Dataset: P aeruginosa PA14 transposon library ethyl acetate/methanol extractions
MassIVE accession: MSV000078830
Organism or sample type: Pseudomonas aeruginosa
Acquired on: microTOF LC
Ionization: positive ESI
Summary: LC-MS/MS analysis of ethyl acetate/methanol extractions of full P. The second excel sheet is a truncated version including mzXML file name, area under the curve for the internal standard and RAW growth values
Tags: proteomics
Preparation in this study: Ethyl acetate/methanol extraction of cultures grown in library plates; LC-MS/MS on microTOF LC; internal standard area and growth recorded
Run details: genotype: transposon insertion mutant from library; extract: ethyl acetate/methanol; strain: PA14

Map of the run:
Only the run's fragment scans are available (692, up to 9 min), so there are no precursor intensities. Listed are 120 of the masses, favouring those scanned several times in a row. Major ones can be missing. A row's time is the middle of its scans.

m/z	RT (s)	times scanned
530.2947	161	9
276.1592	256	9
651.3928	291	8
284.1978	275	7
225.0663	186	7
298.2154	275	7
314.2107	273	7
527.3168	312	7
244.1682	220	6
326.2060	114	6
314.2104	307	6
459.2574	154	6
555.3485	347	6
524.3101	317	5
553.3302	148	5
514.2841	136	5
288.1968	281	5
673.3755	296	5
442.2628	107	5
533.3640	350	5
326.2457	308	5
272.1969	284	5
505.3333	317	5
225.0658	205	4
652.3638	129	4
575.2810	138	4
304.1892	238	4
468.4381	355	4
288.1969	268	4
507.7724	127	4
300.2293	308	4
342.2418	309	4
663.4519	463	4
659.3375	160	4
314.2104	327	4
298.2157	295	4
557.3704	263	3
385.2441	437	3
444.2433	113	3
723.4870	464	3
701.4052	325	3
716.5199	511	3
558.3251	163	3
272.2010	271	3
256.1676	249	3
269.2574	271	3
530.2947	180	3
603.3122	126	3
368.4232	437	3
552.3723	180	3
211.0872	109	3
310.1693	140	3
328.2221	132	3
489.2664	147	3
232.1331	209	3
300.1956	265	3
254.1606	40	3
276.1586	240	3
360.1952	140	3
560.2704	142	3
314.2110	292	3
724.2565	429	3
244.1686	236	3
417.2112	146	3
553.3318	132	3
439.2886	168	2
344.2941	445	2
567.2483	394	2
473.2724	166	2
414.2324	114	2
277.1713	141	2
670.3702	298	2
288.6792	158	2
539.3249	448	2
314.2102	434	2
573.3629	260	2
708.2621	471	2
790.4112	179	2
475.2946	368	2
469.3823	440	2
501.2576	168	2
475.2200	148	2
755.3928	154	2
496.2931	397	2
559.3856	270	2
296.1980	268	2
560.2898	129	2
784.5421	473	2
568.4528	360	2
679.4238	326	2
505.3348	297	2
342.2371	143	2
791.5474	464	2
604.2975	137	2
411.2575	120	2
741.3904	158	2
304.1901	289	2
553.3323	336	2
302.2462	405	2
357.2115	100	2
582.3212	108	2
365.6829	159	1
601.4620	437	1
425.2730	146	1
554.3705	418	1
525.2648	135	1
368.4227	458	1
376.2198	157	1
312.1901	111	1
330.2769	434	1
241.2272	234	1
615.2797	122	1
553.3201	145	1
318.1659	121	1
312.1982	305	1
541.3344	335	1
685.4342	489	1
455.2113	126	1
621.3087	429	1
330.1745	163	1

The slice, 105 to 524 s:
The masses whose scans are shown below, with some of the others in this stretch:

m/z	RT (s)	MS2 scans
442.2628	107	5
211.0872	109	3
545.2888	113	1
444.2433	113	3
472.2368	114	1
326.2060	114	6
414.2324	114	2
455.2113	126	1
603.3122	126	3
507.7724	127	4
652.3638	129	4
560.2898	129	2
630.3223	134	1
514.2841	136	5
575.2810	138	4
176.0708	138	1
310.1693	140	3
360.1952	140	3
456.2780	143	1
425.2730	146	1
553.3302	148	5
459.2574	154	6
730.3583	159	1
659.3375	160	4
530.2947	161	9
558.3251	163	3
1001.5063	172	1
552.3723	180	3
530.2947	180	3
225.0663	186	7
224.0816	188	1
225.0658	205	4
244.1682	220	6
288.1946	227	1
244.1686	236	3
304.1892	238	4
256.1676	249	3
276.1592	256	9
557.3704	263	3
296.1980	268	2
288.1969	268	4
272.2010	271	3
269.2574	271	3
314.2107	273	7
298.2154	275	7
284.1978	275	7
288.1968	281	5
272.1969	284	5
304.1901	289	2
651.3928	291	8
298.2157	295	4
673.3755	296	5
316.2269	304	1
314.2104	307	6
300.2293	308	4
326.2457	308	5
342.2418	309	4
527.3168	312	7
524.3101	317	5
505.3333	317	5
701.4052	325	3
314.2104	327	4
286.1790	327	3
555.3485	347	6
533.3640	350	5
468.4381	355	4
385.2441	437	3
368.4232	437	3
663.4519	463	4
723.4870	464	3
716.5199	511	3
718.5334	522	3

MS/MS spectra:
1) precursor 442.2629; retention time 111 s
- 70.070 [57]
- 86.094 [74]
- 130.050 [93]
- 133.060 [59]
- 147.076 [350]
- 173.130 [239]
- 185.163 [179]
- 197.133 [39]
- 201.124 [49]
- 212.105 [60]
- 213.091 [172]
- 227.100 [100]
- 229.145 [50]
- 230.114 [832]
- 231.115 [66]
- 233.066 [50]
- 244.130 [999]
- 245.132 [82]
Ion C20H36N5O6+, likely [M+H]+ of C20H35N5O6; structure open. Confidence 0.92.
Ranked candidates for C20H35N5O6 [M+H]+: CCC(C)C(N)C(=O)NC(C(=O)N1CCCC1C(=O)NC(CC(N)=O)C(=O)O)C(C)C (in silico) (0.08); CC(C)CC(N)C(=O)NC(C(=O)N1CCCC1C(=O)NC(CC(N)=O)C(=O)O)C(C)C (in silico) (0.04); other (0.88)
Annotated peaks: m/z 244.130 C10H18N3O4+; m/z 233.066 C10H9N4O3+; m/z 230.114 C9H16N3O4+; m/z 213.091 C14H13O2+; m/z 201.124 C9H17N2O3+; m/z 173.130 C8H17N2O2+; m/z 147.076 C5H11N2O3+; m/z 130.050 C5H8NO3+

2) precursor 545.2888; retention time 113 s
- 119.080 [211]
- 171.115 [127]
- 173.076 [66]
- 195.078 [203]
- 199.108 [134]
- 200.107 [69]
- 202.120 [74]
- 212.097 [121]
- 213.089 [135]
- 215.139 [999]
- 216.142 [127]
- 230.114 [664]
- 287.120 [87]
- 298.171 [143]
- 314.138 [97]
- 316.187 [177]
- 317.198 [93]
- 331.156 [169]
Ion C23H41N6O9+, likely [M+H]+ of C23H40N6O9; structure open. Confidence 0.92. Class: Carboxylic acids and derivatives.
Ranked candidates for C23H40N6O9 [M+H]+: CC(C)C(NC(=O)C1CCCN1C(=O)C(NC(=O)C(CCC(N)=O)NC(=O)C(N)C(C)O)C(C)O)C(=O)O (in silico) (0.22); other (0.78)
Annotated peaks: m/z 331.156 C8H23N6O8+; m/z 316.187 C14H26N3O5+; m/z 314.138 C13H20N3O6+; m/z 298.171 C9H24N5O6+; m/z 230.114 C9H16N3O4+; m/z 215.139 C10H19N2O3+; m/z 200.107 C13H14NO+; m/z 199.108 C9H15N2O3+; m/z 171.115 C13H15+

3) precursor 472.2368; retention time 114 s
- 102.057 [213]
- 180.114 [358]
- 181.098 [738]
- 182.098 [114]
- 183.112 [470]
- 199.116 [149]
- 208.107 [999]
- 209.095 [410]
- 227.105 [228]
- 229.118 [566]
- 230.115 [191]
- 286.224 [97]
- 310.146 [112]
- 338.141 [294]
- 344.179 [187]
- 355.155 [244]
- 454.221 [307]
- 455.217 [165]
Ion C20H34N5O8+, likely [M+H]+ of C20H33N5O8; structure open. Confidence 0.95.
Ranked candidates for C20H33N5O8 [M+H]+: CC(C)C(NC(=O)C(CCC(=O)O)NC(=O)C1CCCN1C(=O)C(N)CCC(N)=O)C(=O)O (in silico) (0.12); other (0.88)
Annotated peaks: m/z 455.217 C20H31N4O8+ (loss of NH3); m/z 286.224 C13H28N5O2+; m/z 230.115 C9H16N3O4+; m/z 229.118 C10H17N2O4+; m/z 209.095 C15H13O+; m/z 208.107 C10H14N3O2+; m/z 183.112 C9H15N2O2+; m/z 182.098 C13H12N+; m/z 181.098 C9H13N2O2+; m/z 180.114 C9H14N3O+

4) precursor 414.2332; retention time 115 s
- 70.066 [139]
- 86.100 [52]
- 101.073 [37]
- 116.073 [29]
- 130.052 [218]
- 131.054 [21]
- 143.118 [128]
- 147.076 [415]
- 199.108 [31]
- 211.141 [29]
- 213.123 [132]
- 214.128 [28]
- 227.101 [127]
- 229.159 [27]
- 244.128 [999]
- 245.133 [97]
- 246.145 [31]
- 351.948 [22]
Ion C18H32N5O6+, likely [M+H]+ of C18H31N5O6; structure open. Confidence 0.96. Class: Polypeptides.
Ranked candidates for C18H31N5O6 [M+H]+: CCC(C)C(NC(=O)CN)C(=O)N1CCCC1C(=O)NC(CCC(N)=O)C(=O)O (in silico) (0.11); CC(C)CC(NC(=O)CN)C(=O)N1CCCC1C(=O)NC(CCC(N)=O)C(=O)O (in silico) (0.05); other (0.84)
Annotated peaks: m/z 244.128 C10H18N3O4+; m/z 213.123 C10H17N2O3+; m/z 147.076 C5H11N2O3+; m/z 143.118 C7H15N2O+; m/z 130.052 C5H8NO3+; m/z 70.066 C4H8N+

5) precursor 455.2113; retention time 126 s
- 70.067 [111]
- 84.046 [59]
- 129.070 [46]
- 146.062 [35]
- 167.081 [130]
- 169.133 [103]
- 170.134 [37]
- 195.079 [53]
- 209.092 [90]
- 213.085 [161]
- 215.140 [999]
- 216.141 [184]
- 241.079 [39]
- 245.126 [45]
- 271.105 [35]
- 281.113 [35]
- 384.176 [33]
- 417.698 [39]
Ion C20H31N4O8+, likely [M+H]+ of C20H30N4O8; structure open. Confidence 0.94. Class: Polypeptides.
Ranked candidates for C20H30N4O8 [M+H]+: CC(C)C(NC(=O)C1CCCN1C(=O)C(CCC(=O)O)NC(=O)C1CCC(=O)N1)C(=O)O (in silico) (0.22); other (0.78)
Annotated peaks: m/z 215.140 C10H19N2O3+; m/z 209.092 C10H13N2O3+; m/z 169.133 C9H17N2O+; m/z 167.081 C8H11N2O2+; m/z 129.070 C10H9+; m/z 70.067 C4H8N+

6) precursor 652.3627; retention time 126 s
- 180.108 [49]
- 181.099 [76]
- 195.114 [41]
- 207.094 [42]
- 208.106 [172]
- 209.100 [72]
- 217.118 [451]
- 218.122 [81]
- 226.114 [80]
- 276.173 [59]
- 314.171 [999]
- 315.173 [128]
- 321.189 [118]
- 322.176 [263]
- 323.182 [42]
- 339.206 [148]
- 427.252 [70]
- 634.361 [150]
Ion C30H50N7O9+, likely [M+H]+ of C30H49N7O9; structure open. Confidence 0.95. Class: Polypeptides.
Ranked candidates for C30H49N7O9 [M+H]+: CC(C)CC(NC(=O)C1CCCN1C(=O)C(N)CCC(N)=O)C(=O)N1CCCC1C(=O)N1CCCC1C(=O)NC(C(=O)O)C(C)O (in silico) (0.16); other (0.84)
Annotated peaks: m/z 634.361 C30H48N7O8+ (loss of H2O); m/z 226.114 C5H16N5O5+; m/z 195.114 C10H15N2O2+; m/z 181.099 C9H13N2O2+

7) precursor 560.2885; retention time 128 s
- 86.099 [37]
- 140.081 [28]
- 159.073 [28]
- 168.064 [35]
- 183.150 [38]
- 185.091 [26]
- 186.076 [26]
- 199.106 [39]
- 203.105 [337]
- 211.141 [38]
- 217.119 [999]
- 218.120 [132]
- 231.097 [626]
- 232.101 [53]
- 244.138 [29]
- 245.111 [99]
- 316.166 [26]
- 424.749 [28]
The ion is C24H42N5O10+. Confidence 0.94. Class: Polypeptides.
Annotated peaks: m/z 231.097 C9H15N2O5+; m/z 217.119 C9H17N2O4+

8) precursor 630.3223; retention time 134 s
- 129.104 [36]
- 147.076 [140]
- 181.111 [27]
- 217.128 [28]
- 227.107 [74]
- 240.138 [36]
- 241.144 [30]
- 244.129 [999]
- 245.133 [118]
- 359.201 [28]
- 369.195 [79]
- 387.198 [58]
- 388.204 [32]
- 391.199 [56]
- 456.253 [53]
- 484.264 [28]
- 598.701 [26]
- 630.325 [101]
Ion C30H44N7O8+, likely [M+H]+ of C30H43N7O8; structure open. Confidence 0.95. Class: Polypeptides.
Ranked candidates for C30H43N7O8 [M+H]+: NCCCCC(NC(=O)C1CCC(=O)N1)C(=O)NC(Cc1ccccc1)C(=O)N1CCCC1C(=O)NC(CCC(N)=O)C(=O)O (in silico) (0.23); other (0.77)
Annotated peaks: m/z 630.325 C30H44N7O8+ (precursor); m/z 147.076 C5H11N2O3+

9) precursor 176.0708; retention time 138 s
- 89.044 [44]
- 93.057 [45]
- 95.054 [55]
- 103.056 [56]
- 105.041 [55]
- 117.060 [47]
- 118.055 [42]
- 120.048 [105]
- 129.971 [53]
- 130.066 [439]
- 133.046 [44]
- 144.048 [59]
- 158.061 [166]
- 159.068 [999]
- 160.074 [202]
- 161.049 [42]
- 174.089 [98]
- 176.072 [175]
Ion C10H10NO2+, likely [M+H]+ of C10H9NO2; structure open. Confidence 0.95. Class: Quinolines and derivatives.
Ranked candidates for C10H9NO2 [M+H]+: 1-hydroxy-2-methylquinolin-4-one, Cc1cc(=O)c2ccccc2n1O (0.46); other (0.54)
Annotated peaks: m/z 176.072 C10H10NO2+ (precursor); m/z 158.061 C10H8NO+ (loss of H2O); m/z 130.066 C9H8N+ (loss of CH2O2)

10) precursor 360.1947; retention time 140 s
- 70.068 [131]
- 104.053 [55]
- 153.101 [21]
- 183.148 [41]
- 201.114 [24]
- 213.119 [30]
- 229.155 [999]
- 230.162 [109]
The ion is C16H30N3O4S+. May be an in-source fragment. Confidence 1.00.
Annotated peaks: m/z 229.155 C11H21N2O3+; m/z 183.148 C10H19N2O+; m/z 104.053 C4H10NS+

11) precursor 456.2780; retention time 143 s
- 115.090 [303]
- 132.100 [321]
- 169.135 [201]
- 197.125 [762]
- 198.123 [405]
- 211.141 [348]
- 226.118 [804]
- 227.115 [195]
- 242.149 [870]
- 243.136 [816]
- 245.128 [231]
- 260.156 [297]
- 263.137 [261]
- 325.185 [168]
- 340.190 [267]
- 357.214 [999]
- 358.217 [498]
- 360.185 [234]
Ion C21H38N5O6+, likely [M+H]+ of C21H37N5O6; structure open. Confidence 0.94.
Ranked candidates for C21H37N5O6 [M+H]+: CC(C)CC(NC(=O)C(CCC(N)=O)NC(=O)C1CCCN1C(=O)C(N)C(C)C)C(=O)O (in silico) (0.15); CCC(C)C(NC(=O)C(CCC(N)=O)NC(=O)C1CCCN1C(=O)C(N)C(C)C)C(=O)O (in silico) (0.05); other (0.80)
Annotated peaks: m/z 360.185 C14H26N5O6+ (loss of C7H12); m/z 357.214 C16H29N4O5+ (loss of C5H9NO); m/z 325.185 C15H25N4O4+; m/z 245.128 C14H17N2O2+; m/z 242.149 C11H20N3O3+; m/z 226.118 C10H16N3O3+; m/z 211.141 C6H19N4O4+; m/z 198.123 C9H16N3O2+; m/z 197.125 C5H17N4O4+; m/z 169.135 C9H17N2O+

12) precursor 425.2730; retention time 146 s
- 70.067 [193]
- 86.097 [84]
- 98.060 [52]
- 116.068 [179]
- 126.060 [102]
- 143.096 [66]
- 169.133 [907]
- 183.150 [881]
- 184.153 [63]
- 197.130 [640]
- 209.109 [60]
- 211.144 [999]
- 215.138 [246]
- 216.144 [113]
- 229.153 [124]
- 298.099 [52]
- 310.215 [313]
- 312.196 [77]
Ion C21H37N4O5+, likely [M+H]+ of C21H36N4O5; structure open. Confidence 0.96.
Ranked candidates for C21H36N4O5 [M+H]+: CC(C)CC(N)C(=O)N1CCCC1C(=O)NC(C(=O)N1CCCC1C(=O)O)C(C)C (in silico) (0.14); CCC(C)C(N)C(=O)N1CCCC1C(=O)NC(C(=O)N1CCCC1C(=O)O)C(C)C (in silico) (0.04); other (0.82)
Annotated peaks: m/z 312.196 C20H26NO2+; m/z 229.153 C11H21N2O3+; m/z 215.138 C10H19N2O3+; m/z 211.144 C11H19N2O2+; m/z 209.109 C14H13N2+; m/z 197.130 C10H17N2O2+; m/z 183.150 C10H19N2O+; m/z 169.133 C9H17N2O+; m/z 98.060 C5H8NO+; m/z 86.097 C5H12N+

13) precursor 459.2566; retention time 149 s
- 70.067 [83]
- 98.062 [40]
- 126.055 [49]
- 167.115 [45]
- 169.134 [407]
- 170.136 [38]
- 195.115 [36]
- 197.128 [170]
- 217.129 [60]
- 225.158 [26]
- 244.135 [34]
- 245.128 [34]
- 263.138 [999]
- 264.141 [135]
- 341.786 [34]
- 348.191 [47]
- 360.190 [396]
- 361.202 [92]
Ion C24H35N4O5+, likely [M+H]+ of C24H34N4O5; structure open. Confidence 0.97. Class: Polypeptides.
Ranked candidates for C24H34N4O5 [M+H]+: CC(C)C(N)C(=O)N1CCCC1C(=O)N1CCCC1C(=O)NC(Cc1ccccc1)C(=O)O (in silico) (0.23); other (0.77)
Annotated peaks: m/z 360.190 C19H26N3O4+ (loss of C5H9NO); m/z 348.191 C18H26N3O4+; m/z 263.138 C14H19N2O3+; m/z 217.129 C8H17N4O3+; m/z 197.128 C10H17N2O2+; m/z 169.134 C9H17N2O+; m/z 167.115 C4H15N4O3+; m/z 126.055 C6H8NO2+; m/z 70.067 C4H8N+

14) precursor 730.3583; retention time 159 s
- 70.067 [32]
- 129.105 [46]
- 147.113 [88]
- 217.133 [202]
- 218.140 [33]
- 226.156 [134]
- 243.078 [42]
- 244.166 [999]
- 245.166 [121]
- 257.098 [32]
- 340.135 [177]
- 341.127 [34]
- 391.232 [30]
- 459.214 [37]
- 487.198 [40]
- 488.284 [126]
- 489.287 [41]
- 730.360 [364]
Ion C35H52N7O8S+, likely [M+H]+ of C35H51N7O8S; structure open. Confidence 0.99. Class: Polypeptides.
Ranked candidates for C35H51N7O8S [M+H]+: CSCCC(NC(=O)C1CCC(=O)N1)C(=O)N1CCCC1C(=O)NC(Cc1ccccc1)C(=O)N1CCCC1C(=O)NC(CCCCN)C(=O)O (in silico) (0.22); other (0.78)
Annotated peaks: m/z 730.360 C35H52N7O8S+ (precursor); m/z 244.166 C11H22N3O3+; m/z 226.156 C11H20N3O2+; m/z 217.133 C13H17N2O+; m/z 147.113 C6H15N2O2+

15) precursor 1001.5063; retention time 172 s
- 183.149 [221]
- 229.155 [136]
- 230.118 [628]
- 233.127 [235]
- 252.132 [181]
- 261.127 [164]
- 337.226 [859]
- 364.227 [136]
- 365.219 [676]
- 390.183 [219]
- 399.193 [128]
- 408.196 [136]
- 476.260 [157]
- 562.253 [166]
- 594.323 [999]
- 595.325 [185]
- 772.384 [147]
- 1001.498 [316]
Ion C50H69N10O12+, likely [M+H]+ of C50H68N10O12; structure open. Confidence 0.94.
Ranked candidates for C50H68N10O12 [M+H]+: CCC(C)C(NC(=O)C1CCCN1C(=O)CNC(=O)C1CCCN1C(=O)C(Cc1ccccc1)NC(=O)C1CCCN1C(=O)C(N)Cc1ccc(O)cc1)C(=O)N1CCCC1C(=O)NC(CC(N)=O)C(=O)O (0.48); other (0.52)
Annotated peaks: m/z 1001.498 C50H69N10O12+ (precursor); m/z 230.118 C14H16NO2+; m/z 229.155 C11H21N2O3+; m/z 183.149 C10H19N2O+

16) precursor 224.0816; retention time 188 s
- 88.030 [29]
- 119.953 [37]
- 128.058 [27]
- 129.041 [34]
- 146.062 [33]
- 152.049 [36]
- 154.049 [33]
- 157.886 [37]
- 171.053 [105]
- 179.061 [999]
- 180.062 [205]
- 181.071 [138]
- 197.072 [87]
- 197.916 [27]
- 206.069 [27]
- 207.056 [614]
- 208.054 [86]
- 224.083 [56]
Best structure, with high confidence: phenazine-1-carboxamide, NC(=O)c1cccc2nc3ccccc3nc12 (C13H9N3O, [M+H]+). Confidence 0.93. Class: Diazanaphthalenes.
Ranked candidates for C13H9N3O [M+H]+: phenazine-1-carboxamide, NC(=O)c1cccc2nc3ccccc3nc12 (0.93); other (0.07)
Annotated peaks: m/z 224.083 C13H10N3O+ (precursor); m/z 207.056 C13H7N2O+ (loss of NH3); m/z 197.072 C12H9N2O+ (loss of HCN); m/z 179.061 C12H7N2+ (loss of CH3NO)

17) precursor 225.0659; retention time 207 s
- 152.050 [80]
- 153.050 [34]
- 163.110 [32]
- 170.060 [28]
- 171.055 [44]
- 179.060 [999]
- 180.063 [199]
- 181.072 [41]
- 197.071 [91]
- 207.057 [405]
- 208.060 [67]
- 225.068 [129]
Best structure, with high confidence: phenazine-1-carboxylic acid, O=C(O)c1cccc2nc3ccccc3nc12 (C13H8N2O2, [M+H]+). Confidence 0.95. Class: Diazanaphthalenes.
Ranked candidates for C13H8N2O2 [M+H]+: phenazine-1-carboxylic acid, O=C(O)c1cccc2nc3ccccc3nc12 (0.95); other (0.05)
Annotated peaks: m/z 225.068 C13H9N2O2+ (precursor); m/z 207.057 C13H7N2O+ (loss of H2O); m/z 197.071 C12H9N2O+ (loss of CO); m/z 179.060 C12H7N2+ (loss of CH2O2); m/z 171.055 C10H7N2O+ (loss of C3H2O); m/z 152.050 C11H6N+ (loss of C2H3NO2)

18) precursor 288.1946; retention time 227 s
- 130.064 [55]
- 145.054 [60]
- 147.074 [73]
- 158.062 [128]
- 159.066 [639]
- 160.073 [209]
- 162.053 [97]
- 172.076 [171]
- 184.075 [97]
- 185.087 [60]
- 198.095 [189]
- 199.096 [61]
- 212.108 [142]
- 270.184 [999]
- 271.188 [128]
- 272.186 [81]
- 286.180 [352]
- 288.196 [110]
The ion is C18H26NO2+. Confidence 1.00. Class: Quinolines and derivatives.
Annotated peaks: m/z 288.196 C18H26NO2+ (precursor); m/z 270.184 C18H24NO+ (loss of H2O); m/z 172.076 C11H10NO+; m/z 162.053 C9H8NO2+; m/z 158.062 C10H8NO+; m/z 130.064 C9H8N+

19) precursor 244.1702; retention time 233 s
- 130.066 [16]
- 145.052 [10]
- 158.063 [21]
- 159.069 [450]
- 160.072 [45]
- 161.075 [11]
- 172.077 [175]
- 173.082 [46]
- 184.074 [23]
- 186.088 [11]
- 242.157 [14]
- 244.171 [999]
Best structure, with high confidence: HHQ, CCCCCCCc1cc(=O)c2ccccc2[nH]1 (C16H21NO, [M+H]+). Confidence 0.99. Class: Quinolines and derivatives.
Ranked candidates for C16H21NO [M+H]+: HHQ, CCCCCCCc1cc(=O)c2ccccc2[nH]1 (0.99); other (0.01)
Annotated peaks: m/z 244.171 C16H22NO+ (precursor); m/z 172.077 C11H10NO+ (loss of C5H12)

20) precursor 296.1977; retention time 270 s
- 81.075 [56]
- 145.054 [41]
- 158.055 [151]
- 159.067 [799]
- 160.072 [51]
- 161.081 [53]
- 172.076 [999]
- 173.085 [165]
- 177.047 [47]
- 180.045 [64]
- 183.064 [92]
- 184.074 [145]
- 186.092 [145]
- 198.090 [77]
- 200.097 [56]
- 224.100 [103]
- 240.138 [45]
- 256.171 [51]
The ion is C20H26NO+. Confidence 0.94. Class: Quinolines and derivatives.
Annotated peaks: m/z 256.171 C17H22NO+ (loss of C3H4); m/z 240.138 C16H18NO+ (loss of C4H8); m/z 198.090 C13H12NO+ (loss of C7H14); m/z 186.092 C12H12NO+; m/z 172.076 C11H10NO+

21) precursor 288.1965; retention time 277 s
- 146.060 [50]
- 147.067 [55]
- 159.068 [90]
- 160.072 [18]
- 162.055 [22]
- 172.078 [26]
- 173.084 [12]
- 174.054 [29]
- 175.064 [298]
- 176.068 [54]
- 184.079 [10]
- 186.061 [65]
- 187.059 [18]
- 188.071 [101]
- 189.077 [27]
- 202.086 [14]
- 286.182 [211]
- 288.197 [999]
The ion is C18H26NO2+. Confidence 1.00. Class: Quinolines and derivatives.
Annotated peaks: m/z 288.197 C18H26NO2+ (precursor); m/z 202.086 C12H12NO2+ (loss of C6H14); m/z 188.071 C11H10NO2+; m/z 174.054 C10H8NO2+; m/z 162.055 C9H8NO2+; m/z 146.060 C9H8NO+

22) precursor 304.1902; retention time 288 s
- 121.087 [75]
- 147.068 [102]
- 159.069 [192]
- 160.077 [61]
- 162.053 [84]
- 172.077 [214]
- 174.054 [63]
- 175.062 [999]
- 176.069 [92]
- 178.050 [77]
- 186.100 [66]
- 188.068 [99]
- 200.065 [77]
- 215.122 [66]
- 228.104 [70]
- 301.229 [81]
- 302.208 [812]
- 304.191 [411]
The ion is C18H26NO3+. Confidence 0.99. Class: Quinolines and derivatives.
Annotated peaks: m/z 304.191 C18H26NO3+ (precursor); m/z 178.050 C9H8NO3+; m/z 176.069 C10H10NO2+; m/z 174.054 C10H8NO2+; m/z 172.077 C11H10NO+; m/z 162.053 C9H8NO2+; m/z 160.077 C10H10NO+; m/z 121.087 C5H13O3+

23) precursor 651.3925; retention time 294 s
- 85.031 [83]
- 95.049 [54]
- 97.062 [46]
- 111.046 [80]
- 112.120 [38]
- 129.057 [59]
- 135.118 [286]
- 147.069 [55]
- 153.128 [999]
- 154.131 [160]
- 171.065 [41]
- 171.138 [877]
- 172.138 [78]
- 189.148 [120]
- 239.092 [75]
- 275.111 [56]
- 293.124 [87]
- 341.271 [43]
The ion is C32H59O13+. Confidence 1.00. Class: Fatty Acyls.
Annotated peaks: m/z 341.271 C20H37O4+; m/z 293.124 C12H21O8+; m/z 275.111 C12H19O7+; m/z 239.092 C12H15O5+; m/z 189.148 C10H21O3+; m/z 171.138 C10H19O2+; m/z 171.065 C8H11O4+; m/z 153.128 C10H17O+; m/z 135.118 C10H15+; m/z 111.046 C6H7O2+; m/z 95.049 C6H7O+

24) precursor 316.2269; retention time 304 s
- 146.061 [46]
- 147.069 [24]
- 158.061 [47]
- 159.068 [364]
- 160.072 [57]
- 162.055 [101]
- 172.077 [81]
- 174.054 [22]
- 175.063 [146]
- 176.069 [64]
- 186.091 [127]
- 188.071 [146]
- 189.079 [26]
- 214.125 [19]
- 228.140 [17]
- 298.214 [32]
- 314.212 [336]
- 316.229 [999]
Ion C20H30NO2+, likely [M+H]+ of C20H29NO2; structure open. Confidence 0.98. Class: Quinolines and derivatives.
Ranked candidates for C20H29NO2 [M+H]+: 1-hydroxy-2-undecylquinolin-4-one, CCCCCCCCCCCc1cc(=O)c2ccccc2n1O (0.50); 3-hydroxy-2-undecyl-1H-quinolin-4-one, CCCCCCCCCCCc1[nH]c2ccccc2c(=O)c1O (0.07); 2-decyl-1-hydroxy-3-methylquinolin-4-one, CCCCCCCCCCc1c(C)c(=O)c2ccccc2n1O (0.04); other (0.39)
Annotated peaks: m/z 316.229 C20H30NO2+ (precursor); m/z 298.214 C20H28NO+ (loss of H2O); m/z 228.140 C15H18NO+ (loss of C5H12O); m/z 214.125 C14H16NO+; m/z 188.071 C11H10NO2+; m/z 186.091 C12H12NO+; m/z 174.054 C10H8NO2+; m/z 172.077 C11H10NO+; m/z 162.055 C9H8NO2+; m/z 158.061 C10H8NO+; m/z 146.061 C9H8NO+

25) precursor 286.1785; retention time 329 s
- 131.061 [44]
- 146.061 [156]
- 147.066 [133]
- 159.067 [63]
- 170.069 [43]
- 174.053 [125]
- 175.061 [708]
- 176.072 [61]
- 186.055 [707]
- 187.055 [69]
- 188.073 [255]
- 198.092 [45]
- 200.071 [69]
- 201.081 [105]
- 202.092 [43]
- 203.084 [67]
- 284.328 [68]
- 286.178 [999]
Ion C18H24NO2+, likely [M+H]+ of C18H23NO2; structure open. Confidence 0.93. Class: Quinolines and derivatives.
Annotated peaks: m/z 286.178 C18H24NO2+ (precursor); m/z 200.071 C12H10NO2+ (loss of C6H14); m/z 198.092 C13H12NO+ (loss of C5H12O); m/z 186.055 C11H8NO2+; m/z 176.072 C10H10NO2+; m/z 174.053 C10H8NO2+; m/z 146.061 C9H8NO+

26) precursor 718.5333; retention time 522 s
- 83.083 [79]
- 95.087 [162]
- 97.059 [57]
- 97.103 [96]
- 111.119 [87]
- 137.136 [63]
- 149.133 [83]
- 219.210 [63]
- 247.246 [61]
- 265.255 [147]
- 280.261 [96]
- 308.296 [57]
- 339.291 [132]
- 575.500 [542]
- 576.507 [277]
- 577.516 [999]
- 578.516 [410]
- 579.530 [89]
Ion C39H77NO8P+, likely [M+H]+ of C39H76NO8P; structure open. Confidence 0.93. Class: Glycerophospholipids.
Annotated peaks: m/z 578.516 C36H68NO4+; m/z 577.516 C37H69O4+; m/z 576.507 C33H71NO4P+; m/z 339.291 C21H39O3+; m/z 308.296 C20H38NO+; m/z 280.261 C18H34NO+; m/z 265.255 C18H33O+; m/z 219.210 C16H27+; m/z 149.133 C11H17+; m/z 97.103 C7H13+; m/z 95.087 C7H11+

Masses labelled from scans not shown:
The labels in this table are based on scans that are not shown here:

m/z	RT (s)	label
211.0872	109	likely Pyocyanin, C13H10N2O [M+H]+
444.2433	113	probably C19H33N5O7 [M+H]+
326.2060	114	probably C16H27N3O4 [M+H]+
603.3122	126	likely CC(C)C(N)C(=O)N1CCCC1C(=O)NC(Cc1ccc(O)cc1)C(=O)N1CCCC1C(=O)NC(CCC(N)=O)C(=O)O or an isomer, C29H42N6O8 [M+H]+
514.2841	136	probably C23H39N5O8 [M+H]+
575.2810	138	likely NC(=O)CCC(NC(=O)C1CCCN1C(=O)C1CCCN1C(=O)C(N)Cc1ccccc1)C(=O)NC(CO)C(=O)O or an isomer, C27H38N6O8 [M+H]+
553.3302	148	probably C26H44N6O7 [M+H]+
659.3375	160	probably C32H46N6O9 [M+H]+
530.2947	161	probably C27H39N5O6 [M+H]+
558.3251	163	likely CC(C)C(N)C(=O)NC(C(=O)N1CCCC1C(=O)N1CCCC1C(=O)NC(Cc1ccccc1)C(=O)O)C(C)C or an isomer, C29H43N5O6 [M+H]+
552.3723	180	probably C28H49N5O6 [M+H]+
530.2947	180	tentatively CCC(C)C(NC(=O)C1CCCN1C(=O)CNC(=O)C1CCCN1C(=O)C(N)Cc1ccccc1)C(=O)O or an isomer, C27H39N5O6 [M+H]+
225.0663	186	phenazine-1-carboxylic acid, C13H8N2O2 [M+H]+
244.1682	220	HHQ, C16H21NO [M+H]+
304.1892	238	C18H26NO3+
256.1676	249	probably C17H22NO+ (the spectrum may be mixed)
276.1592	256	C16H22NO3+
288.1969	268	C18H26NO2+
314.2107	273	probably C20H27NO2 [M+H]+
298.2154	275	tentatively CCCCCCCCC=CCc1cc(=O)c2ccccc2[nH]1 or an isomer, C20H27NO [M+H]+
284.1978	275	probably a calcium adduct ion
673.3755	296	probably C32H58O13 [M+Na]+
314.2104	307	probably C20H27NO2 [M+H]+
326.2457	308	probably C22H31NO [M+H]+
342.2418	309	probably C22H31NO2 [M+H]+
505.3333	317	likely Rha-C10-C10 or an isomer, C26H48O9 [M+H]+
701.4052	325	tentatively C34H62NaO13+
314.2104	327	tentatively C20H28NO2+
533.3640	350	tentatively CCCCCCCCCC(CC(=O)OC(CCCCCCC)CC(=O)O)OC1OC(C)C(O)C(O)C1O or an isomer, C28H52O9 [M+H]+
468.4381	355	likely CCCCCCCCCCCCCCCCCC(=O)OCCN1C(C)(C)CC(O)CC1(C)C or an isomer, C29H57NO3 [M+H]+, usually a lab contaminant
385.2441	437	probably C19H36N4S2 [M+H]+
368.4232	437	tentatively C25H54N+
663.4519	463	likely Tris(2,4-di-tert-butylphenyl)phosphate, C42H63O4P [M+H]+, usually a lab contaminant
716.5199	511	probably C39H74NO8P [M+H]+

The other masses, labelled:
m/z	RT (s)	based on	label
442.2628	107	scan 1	probably C20H35N5O6 [M+H]+
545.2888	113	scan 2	probably C23H40N6O9 [M+H]+
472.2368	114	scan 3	probably C20H33N5O8 [M+H]+
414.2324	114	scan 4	probably C18H31N5O6 [M+H]+
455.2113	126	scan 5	probably C20H30N4O8 [M+H]+
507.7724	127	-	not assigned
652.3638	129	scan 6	probably C30H49N7O9 [M+H]+
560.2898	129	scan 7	C24H42N5O10+
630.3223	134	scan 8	probably C30H43N7O8 [M+H]+
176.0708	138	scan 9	probably C10H9NO2 [M+H]+
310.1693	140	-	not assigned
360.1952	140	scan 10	C16H30N3O4S+
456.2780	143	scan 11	probably C21H37N5O6 [M+H]+
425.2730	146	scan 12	probably C21H36N4O5 [M+H]+
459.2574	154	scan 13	probably C24H34N4O5 [M+H]+
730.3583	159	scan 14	probably C35H51N7O8S [M+H]+
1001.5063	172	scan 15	probably C50H68N10O12 [M+H]+
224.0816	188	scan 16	phenazine-1-carboxamide, C13H9N3O [M+H]+
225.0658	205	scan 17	phenazine-1-carboxylic acid, C13H8N2O2 [M+H]+
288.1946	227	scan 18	C18H26NO2+
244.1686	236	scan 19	HHQ, C16H21NO [M+H]+
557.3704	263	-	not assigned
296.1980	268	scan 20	C20H26NO+
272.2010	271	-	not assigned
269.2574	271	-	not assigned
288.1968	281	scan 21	C18H26NO2+
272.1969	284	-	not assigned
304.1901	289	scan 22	C18H26NO3+
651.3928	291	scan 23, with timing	probably [M+H]+ of the molecule that gives 673.3755 (C32H58O13)
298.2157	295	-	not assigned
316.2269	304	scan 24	probably C20H29NO2 [M+H]+
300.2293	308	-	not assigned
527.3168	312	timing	probably [M+Na]+ of the molecule that gives 505.3333 (likely Rha-C10-C10 or an isomer)
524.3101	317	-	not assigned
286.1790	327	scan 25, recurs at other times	probably C18H23NO2 [M+H]+ (perhaps background, or a peak's tail)
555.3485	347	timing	probably [M+Na]+ of the molecule that gives 533.3640 (C28H52O9)
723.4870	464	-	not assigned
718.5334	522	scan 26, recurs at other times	probably C39H76NO8P [M+H]+ (perhaps background, or a peak's tail)

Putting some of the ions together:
- At 296 s, 2 masses probably come from one molecule, C32H58O13: 673.3755 [M+Na]+ and 651.3928 [M+H]+.
- At 317 s, 2 masses probably come from one molecule, likely Rha-C10-C10 or an isomer (C26H48O9): 505.3333 [M+H]+ and 527.3168 [M+Na]+.
- At 350 s, 2 masses probably come from one molecule, tentatively CCCCCCCCCC(CC(=O)OC(CCCCCCC)CC(=O)O)OC1OC(C)C(O)C(O)C1O or an isomer (C28H52O9): 533.3640 [M+H]+ and 555.3485 [M+Na]+.